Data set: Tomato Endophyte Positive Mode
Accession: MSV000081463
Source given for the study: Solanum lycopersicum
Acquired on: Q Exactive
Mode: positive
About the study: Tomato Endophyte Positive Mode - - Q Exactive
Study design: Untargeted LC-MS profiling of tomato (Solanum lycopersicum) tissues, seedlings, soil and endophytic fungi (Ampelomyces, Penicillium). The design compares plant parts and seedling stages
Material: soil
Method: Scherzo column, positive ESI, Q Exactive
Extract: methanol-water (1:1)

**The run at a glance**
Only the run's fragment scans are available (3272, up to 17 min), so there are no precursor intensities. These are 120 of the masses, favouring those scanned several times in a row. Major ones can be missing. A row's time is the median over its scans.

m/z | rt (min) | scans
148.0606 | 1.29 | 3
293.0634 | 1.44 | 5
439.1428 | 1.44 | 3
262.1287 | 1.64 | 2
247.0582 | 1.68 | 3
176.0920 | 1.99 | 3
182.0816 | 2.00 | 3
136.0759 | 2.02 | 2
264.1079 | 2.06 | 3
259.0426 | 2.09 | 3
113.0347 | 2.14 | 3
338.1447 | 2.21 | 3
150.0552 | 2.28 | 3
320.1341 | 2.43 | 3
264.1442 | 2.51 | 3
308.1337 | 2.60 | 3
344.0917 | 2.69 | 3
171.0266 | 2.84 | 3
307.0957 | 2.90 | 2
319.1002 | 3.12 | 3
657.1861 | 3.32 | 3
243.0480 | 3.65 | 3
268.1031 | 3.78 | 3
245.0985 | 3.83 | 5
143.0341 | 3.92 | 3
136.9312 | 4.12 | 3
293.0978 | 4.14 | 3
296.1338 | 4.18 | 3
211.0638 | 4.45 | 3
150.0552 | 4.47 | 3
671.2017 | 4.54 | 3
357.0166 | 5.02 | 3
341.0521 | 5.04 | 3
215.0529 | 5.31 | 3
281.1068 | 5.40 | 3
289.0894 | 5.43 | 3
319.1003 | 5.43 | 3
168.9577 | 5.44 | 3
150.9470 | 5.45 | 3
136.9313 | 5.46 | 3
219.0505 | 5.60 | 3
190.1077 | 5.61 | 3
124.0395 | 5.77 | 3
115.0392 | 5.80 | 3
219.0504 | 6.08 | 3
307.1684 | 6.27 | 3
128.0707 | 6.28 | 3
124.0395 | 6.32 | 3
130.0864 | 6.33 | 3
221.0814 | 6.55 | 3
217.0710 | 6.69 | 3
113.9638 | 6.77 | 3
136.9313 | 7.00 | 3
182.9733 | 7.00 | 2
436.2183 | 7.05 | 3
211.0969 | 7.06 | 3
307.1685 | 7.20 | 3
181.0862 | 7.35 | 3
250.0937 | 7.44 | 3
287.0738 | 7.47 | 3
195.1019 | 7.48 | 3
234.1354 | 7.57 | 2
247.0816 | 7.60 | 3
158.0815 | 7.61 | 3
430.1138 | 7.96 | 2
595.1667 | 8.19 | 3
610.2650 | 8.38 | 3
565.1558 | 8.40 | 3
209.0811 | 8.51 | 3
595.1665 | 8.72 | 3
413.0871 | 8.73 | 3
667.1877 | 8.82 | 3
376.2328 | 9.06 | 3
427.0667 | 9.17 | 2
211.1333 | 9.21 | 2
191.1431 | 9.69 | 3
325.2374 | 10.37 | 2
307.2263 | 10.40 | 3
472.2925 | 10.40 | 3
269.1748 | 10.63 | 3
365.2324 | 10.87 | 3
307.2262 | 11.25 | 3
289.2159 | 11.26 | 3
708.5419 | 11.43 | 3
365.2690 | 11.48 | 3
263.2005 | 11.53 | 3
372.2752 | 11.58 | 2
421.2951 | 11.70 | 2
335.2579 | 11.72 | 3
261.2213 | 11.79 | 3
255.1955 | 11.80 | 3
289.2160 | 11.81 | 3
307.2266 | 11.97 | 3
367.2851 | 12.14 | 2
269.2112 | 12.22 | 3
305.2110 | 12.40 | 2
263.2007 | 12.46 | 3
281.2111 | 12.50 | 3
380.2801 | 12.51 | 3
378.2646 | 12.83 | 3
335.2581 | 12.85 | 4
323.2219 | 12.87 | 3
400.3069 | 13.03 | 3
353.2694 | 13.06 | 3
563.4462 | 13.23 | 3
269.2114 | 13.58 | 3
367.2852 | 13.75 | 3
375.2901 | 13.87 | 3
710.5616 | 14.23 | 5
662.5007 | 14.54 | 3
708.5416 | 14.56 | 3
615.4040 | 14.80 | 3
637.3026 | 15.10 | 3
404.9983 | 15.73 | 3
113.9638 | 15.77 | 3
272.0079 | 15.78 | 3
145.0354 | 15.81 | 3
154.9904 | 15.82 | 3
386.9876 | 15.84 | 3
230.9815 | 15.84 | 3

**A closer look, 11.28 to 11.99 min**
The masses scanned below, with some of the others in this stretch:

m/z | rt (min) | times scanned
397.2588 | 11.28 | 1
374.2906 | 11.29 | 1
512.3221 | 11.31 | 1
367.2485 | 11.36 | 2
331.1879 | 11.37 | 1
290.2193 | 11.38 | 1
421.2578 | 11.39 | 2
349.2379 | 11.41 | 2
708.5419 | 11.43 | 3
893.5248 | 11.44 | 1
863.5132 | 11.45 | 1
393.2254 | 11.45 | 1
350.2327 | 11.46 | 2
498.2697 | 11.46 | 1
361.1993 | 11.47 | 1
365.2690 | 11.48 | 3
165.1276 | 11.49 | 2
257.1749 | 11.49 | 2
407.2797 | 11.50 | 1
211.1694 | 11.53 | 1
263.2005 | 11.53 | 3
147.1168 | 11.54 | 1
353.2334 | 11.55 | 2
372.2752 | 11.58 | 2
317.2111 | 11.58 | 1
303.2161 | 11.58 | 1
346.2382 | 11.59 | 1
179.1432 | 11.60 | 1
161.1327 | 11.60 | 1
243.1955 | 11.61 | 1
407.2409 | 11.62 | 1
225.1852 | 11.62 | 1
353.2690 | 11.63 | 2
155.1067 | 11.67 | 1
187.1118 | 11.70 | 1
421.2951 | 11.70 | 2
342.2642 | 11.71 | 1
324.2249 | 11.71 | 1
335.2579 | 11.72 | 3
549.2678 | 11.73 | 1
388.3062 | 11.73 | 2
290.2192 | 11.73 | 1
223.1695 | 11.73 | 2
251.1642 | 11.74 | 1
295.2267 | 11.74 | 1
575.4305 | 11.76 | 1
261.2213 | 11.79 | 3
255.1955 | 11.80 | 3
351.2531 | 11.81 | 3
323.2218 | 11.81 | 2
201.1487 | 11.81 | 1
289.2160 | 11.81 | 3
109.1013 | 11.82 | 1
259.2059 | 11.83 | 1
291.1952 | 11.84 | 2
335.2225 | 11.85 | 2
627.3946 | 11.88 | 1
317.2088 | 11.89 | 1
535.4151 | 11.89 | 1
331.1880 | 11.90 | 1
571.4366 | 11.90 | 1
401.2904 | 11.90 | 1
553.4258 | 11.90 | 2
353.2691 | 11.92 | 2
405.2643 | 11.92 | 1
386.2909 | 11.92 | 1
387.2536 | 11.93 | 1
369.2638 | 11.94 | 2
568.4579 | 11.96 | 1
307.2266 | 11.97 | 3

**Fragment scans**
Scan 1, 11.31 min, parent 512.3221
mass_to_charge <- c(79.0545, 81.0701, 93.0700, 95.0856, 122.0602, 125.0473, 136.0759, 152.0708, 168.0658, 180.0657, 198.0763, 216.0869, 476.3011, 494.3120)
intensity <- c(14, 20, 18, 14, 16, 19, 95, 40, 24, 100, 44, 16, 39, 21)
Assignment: Composition C27H46NO8+; not identified further.

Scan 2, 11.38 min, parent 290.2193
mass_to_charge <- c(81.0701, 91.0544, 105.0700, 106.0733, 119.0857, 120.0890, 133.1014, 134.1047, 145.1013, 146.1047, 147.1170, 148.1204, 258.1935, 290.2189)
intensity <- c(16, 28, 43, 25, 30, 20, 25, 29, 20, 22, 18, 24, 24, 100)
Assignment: Precursor loses CH4O to 258.1935. Best ion formula, uncertain: C19H29O2+. What was isolated is the M+1 isotope of that ion.

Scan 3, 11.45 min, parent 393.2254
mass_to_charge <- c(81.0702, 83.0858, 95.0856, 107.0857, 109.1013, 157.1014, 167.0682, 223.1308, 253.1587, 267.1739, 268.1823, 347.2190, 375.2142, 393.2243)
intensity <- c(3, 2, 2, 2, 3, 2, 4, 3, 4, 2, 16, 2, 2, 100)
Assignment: Fragment formulas: 253.1587 C18H21O+, 223.1308 C11H20NaO3+, 167.0682 C7H12NaO3+. C20H34NaO6+; most likely C20H34O6 as [M+Na]+. No structure assigned.

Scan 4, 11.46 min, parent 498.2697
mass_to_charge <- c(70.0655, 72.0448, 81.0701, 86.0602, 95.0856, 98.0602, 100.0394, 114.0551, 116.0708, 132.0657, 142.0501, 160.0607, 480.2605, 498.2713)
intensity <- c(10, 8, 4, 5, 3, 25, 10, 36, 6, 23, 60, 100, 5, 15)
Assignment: Best ion formula, uncertain: C25H40NO9+.

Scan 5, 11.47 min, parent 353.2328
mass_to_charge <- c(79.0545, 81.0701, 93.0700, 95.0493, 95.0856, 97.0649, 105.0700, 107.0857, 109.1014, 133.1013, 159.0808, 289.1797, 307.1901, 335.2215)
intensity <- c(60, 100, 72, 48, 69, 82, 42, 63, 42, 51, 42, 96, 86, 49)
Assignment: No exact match. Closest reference: Sterebin A, CC(=O)C=CC1C(C)(O)C(O)C(O)C2C(C)(C)CCCC21C ([M+H]+ 311.2217), shifted by +42.0106 (+C2H2O). 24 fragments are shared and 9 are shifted. Formula C20H32O5, [M+H]+. The scaffold is a hypothesis.

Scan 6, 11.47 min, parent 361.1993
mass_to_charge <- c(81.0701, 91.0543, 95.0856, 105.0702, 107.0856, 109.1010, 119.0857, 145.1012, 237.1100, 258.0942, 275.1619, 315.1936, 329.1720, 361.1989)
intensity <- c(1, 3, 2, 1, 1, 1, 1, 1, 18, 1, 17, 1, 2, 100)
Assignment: Peaks explained: 275.1619 C15H24NaO3+, 237.1100 C11H18NaO4+, 91.0543 C7H7+. C19H30NaO5+; most likely C19H30O5 as [M+Na]+. No structure assigned.

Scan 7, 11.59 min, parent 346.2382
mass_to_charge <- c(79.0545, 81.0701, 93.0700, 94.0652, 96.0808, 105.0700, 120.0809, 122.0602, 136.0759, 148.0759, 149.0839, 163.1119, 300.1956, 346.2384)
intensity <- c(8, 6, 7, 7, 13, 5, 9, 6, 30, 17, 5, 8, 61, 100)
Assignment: Fragments: 300.1956 C19H26NO2+, 163.1119 C11H15O+, 148.0759 C9H10NO+, 136.0759 C8H10NO+, 120.0809 C8H10N+, 96.0808 C6H10N+. C21H32NO3+; most likely C21H31NO3 as [M+H]+. No structure assigned.

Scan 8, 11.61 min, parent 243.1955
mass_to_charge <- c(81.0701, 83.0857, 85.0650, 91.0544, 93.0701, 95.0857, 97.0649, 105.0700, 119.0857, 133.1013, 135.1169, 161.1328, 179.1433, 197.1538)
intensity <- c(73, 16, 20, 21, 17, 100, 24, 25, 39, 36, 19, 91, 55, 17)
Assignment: Fragments: 161.1328 C12H17+, 95.0857 C7H11+. Composition C14H27O3+; not identified further. Likely class: Fatty Acyls.

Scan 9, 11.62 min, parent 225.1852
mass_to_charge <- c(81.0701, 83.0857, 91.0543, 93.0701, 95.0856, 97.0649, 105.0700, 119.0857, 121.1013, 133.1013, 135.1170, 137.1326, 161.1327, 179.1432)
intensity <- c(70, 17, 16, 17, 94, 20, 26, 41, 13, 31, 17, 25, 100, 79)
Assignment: Fragments: 179.1432 C12H19O+, 161.1327 C12H17+, 95.0856 C7H11+. Composition C14H25O2+; not identified further.

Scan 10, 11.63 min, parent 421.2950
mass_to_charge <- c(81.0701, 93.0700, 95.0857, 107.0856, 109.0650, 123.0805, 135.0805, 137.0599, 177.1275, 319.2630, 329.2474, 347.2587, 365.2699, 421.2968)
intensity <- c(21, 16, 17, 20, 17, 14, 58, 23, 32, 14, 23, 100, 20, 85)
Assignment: Best ion formula, uncertain: C25H41O5+.

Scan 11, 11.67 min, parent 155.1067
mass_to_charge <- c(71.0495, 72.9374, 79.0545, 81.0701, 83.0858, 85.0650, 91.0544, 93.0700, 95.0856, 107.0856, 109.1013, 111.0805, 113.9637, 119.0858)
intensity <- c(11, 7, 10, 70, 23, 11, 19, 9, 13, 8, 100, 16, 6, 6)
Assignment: Fragment formulas: 111.0805 C7H11O+, 109.1013 C8H13+, 95.0856 C7H11+, 91.0544 C7H7+, 83.0858 C6H11+, 81.0701 C6H9+. Composition C9H15O2+; not identified further.

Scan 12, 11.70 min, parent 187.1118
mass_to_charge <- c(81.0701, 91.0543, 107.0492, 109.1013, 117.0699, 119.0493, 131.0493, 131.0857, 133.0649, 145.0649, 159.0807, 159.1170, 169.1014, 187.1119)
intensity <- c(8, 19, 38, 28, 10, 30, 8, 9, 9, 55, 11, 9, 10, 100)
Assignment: Composition C13H15O+; not identified further.

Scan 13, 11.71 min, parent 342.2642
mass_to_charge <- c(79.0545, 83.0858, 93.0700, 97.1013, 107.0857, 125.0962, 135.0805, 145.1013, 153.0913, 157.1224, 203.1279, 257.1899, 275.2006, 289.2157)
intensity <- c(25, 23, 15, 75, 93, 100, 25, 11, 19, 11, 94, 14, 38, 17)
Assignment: Fragment formulas: 275.2006 C18H27O2+, 203.1279 C10H19O4+, 125.0962 C8H13O+, 107.0857 C8H11+, 97.1013 C7H13+, 79.0545 C6H7+. Composition C19H36NO4+; not identified further.

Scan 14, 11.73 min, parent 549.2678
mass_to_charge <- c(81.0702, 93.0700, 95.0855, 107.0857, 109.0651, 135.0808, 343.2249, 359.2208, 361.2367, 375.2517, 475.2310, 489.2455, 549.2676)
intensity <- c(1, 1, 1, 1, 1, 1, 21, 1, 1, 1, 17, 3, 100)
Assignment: Fragment formulas: 475.2310 C24H36NaO8+, 343.2249 C20H32NaO3+. C27H42NaO10+; most likely C27H42O10 as [M+Na]+. No structure assigned.

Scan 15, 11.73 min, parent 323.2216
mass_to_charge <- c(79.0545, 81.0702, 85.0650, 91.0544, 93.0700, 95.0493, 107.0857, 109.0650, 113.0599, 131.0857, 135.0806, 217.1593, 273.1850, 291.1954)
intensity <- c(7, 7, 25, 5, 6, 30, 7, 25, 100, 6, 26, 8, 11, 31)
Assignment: Assigned ions: 291.1954 C18H27O3+, 135.0806 C9H11O+, 113.0599 C6H9O2+, 109.0650 C7H9O+, 95.0493 C6H7O+, 85.0650 C5H9O+. Composition C19H31O4+; not identified further.

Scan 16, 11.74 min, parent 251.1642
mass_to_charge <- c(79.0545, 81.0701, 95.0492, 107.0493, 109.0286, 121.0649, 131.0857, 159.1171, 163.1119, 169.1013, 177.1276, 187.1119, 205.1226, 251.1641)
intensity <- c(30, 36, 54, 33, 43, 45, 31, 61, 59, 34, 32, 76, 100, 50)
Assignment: Fragments: 205.1226 C13H17O2+, 187.1119 C13H15O+. Composition C15H23O3+; not identified further.

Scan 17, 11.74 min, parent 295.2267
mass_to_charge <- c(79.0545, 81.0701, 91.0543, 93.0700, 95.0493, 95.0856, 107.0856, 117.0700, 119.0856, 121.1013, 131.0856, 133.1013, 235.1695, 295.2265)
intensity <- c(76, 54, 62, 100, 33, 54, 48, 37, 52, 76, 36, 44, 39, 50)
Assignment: Composition C18H31O3+; not identified further.

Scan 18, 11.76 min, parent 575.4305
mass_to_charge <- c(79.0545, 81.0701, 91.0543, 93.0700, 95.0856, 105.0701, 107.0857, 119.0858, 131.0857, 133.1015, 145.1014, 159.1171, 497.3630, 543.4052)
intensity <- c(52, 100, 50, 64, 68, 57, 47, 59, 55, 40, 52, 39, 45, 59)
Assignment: Precursor loses CH4O to 543.4052. Best ion formula, uncertain: C35H59O6+.
Candidates for C35H58O6 [M+H]+, with the chance of each: 10% Stigmasterol glucoside, CCC(C=CC(C)C1CCC2C3CC=C4CC(OC5OC(CO)C(O)C(O)C5O)CCC4(C)C3CCC12C)C(C)C; 90% none of these

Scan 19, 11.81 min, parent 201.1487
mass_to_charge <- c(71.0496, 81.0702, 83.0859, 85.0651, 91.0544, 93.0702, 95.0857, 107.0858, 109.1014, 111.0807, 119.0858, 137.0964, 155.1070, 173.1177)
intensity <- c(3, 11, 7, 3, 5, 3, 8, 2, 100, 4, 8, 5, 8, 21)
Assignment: Assigned ions: 173.1177 C9H17O3+, 109.1014 C8H13+, 95.0857 C7H11+, 81.0702 C6H9+. Composition C11H21O3+; not identified further. Likely class: Fatty Acyls.

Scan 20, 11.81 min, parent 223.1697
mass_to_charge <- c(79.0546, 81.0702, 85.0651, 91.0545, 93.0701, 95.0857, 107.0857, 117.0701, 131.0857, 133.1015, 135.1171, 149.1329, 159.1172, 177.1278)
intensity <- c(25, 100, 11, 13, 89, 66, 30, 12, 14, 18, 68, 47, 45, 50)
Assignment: Assigned ions: 177.1278 C12H17O+, 149.1329 C11H17+, 135.1171 C10H15+, 95.0857 C7H11+, 93.0701 C7H9+, 81.0702 C6H9+. Composition C14H23O2+; not identified further.

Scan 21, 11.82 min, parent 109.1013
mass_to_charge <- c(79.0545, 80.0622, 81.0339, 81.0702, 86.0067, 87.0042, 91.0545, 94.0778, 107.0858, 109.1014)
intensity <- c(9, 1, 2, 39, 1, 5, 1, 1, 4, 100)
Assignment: Assigned product ions: 81.0702 C6H9+, 79.0545 C6H7+. Composition C8H13+; not identified further. Possibly formed in the source.

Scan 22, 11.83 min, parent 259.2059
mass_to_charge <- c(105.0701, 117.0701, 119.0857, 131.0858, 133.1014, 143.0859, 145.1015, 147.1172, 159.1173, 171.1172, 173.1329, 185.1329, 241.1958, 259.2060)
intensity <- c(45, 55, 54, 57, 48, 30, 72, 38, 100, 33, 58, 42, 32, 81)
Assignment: Composition C18H27O+; not identified further.

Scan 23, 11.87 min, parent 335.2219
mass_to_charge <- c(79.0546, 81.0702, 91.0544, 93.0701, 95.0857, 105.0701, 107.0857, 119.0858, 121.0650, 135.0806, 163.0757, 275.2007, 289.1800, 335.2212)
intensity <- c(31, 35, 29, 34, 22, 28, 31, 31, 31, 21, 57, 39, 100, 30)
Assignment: Composition C20H31O4+; not identified further.

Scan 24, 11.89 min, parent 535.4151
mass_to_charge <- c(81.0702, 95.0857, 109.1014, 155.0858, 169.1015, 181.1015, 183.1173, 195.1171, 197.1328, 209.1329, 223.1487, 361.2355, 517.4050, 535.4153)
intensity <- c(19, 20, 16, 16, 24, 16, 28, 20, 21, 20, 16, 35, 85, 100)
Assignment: Fragment formulas: 517.4050 C36H53O2+, 209.1329 C16H17+, 197.1328 C15H17+, 183.1173 C14H15+, 169.1015 C13H13+, 95.0857 C7H11+. Composition C36H55O3+; not identified further.

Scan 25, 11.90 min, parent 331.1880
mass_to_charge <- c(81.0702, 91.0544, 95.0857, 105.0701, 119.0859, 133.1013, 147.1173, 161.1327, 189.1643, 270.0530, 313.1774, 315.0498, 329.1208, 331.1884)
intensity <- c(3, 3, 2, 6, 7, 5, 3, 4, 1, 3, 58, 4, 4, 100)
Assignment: Fragment formulas: 313.1774 C18H26NaO3+, 161.1327 C12H17+, 119.0859 C9H11+, 105.0701 C8H9+, 91.0544 C7H7+, 81.0702 C6H9+. C18H28NaO4+; most likely C18H28O4 as [M+Na]+. No structure assigned.

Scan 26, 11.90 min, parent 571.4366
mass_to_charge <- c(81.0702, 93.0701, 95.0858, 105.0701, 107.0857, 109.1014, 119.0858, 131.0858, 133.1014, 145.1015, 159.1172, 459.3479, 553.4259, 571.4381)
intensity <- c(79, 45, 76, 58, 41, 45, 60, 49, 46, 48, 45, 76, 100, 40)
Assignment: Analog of 3-O-Acetyl-16alpha-hydroxytrametenolic acid (CC(=O)OC1CCC2(C)C3=C(CCC2C1(C)C)C1(C)CC(O)C(C(CCC=C(C)C)C(=O)O)C1(C)CC3); mass difference +56.0626, +C4H8. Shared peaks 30, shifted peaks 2. Ion C36H59O5+, neutral C36H58O5. The formula is firmer than the structure.

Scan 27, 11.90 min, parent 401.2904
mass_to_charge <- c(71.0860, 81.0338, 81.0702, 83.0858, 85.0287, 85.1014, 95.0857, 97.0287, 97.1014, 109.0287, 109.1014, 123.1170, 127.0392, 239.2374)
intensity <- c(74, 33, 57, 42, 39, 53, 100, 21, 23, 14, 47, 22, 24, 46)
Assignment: Fragment formulas: 95.0857 C7H11+, 71.0860 C5H11+. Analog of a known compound (CCCCCCCCCCCCCCCC(=O)OCC(O)c1oc(O)c(O)c1O); mass difference -13.9793, +H2 -O. 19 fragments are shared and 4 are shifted. So [M+H]+ of C22H40O6. The formula is firmer than the structure.

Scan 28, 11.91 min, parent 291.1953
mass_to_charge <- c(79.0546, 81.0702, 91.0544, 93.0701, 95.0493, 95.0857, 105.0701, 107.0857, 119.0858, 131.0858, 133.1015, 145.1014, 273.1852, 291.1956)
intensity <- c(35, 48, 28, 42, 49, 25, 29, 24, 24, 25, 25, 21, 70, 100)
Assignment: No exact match. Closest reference: 8-[3-oxo-2-[(E)-pent-2-enyl]cyclopenten-1-yl]octanoic acid, CCC=CCC1=C(CCCCCCCC(=O)O)CCC1=O ([M+H]+ 293.2111), shifted by -2.0157 (-H2). 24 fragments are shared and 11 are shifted. Ion C18H27O3+, neutral C18H26O3. Likely change: two fewer hydrogens (one more ring or double bond). The scaffold is a hypothesis.

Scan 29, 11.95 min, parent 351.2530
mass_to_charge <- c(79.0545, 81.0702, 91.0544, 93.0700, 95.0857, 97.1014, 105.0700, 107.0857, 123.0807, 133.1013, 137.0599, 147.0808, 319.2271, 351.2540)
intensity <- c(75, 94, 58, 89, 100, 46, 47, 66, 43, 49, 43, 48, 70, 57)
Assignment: Fragments: 95.0857 C7H11+, 93.0700 C7H9+, 81.0702 C6H9+. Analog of FA 18:3;O; mass difference +56.0262, +C3H4O. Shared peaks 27, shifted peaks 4. So [M+H]+ of C21H34O4. Treat the relationship as a lead only.

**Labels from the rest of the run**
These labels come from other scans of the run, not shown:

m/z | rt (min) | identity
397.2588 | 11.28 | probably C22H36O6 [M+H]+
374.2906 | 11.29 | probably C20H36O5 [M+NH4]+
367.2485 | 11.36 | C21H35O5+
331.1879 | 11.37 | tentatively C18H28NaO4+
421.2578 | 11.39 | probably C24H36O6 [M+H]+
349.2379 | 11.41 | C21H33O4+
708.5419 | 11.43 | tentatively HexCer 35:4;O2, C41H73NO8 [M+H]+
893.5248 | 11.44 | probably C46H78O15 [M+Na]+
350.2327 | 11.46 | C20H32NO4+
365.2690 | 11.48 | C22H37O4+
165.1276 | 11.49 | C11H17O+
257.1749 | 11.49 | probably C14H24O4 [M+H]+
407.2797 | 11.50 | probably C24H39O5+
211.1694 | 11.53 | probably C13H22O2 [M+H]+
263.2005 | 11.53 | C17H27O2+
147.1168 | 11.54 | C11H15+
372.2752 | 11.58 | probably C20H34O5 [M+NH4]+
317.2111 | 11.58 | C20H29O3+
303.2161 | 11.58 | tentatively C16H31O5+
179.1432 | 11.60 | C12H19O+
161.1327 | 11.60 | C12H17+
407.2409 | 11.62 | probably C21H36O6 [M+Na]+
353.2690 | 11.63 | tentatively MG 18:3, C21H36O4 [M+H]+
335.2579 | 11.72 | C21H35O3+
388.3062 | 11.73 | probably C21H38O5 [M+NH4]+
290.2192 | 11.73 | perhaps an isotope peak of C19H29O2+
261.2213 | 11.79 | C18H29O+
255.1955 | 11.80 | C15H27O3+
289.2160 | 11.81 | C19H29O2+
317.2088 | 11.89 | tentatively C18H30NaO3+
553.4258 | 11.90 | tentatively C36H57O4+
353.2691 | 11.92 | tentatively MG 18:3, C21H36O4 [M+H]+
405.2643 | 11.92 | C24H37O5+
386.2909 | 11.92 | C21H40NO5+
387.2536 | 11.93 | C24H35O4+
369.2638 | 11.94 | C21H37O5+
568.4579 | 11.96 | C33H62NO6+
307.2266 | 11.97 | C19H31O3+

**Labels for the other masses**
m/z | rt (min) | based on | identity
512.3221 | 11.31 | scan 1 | C27H46NO8+
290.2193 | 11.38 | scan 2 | perhaps an isotope peak of C19H29O2+
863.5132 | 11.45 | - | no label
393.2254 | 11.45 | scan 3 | probably C20H34O6 [M+Na]+
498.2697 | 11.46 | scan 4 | tentatively C25H40NO9+
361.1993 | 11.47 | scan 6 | probably C19H30O5 [M+Na]+
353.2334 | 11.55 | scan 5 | probably C20H32O5 [M+H]+
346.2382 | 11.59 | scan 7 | probably C21H31NO3 [M+H]+
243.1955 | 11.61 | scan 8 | C14H27O3+
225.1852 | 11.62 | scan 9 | C14H25O2+
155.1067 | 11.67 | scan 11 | C9H15O2+
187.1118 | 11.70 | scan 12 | C13H15O+
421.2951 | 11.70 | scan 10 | tentatively C25H41O5+
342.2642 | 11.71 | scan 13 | C19H36NO4+
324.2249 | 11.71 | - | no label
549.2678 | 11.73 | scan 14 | probably C27H42O10 [M+Na]+
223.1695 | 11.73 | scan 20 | C14H23O2+
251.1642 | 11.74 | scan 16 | C15H23O3+
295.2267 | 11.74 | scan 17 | C18H31O3+
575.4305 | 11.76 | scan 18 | tentatively C35H59O6+
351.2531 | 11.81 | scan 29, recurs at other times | probably C21H34O4 [M+H]+ (perhaps background, or a peak's tail)
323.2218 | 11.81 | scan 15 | C19H31O4+
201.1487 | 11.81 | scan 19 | C11H21O3+
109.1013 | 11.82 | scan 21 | C8H13+
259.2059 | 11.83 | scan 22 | C18H27O+
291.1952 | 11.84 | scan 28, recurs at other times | probably C18H26O3 [M+H]+ (perhaps background, or a peak's tail)
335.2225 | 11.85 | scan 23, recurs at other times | C20H31O4+ (perhaps background, or a peak's tail)
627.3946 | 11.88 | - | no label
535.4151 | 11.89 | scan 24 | C36H55O3+
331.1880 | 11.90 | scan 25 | probably C18H28O4 [M+Na]+
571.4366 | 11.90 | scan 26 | C36H59O5+
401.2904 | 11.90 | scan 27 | probably C22H40O6 [M+H]+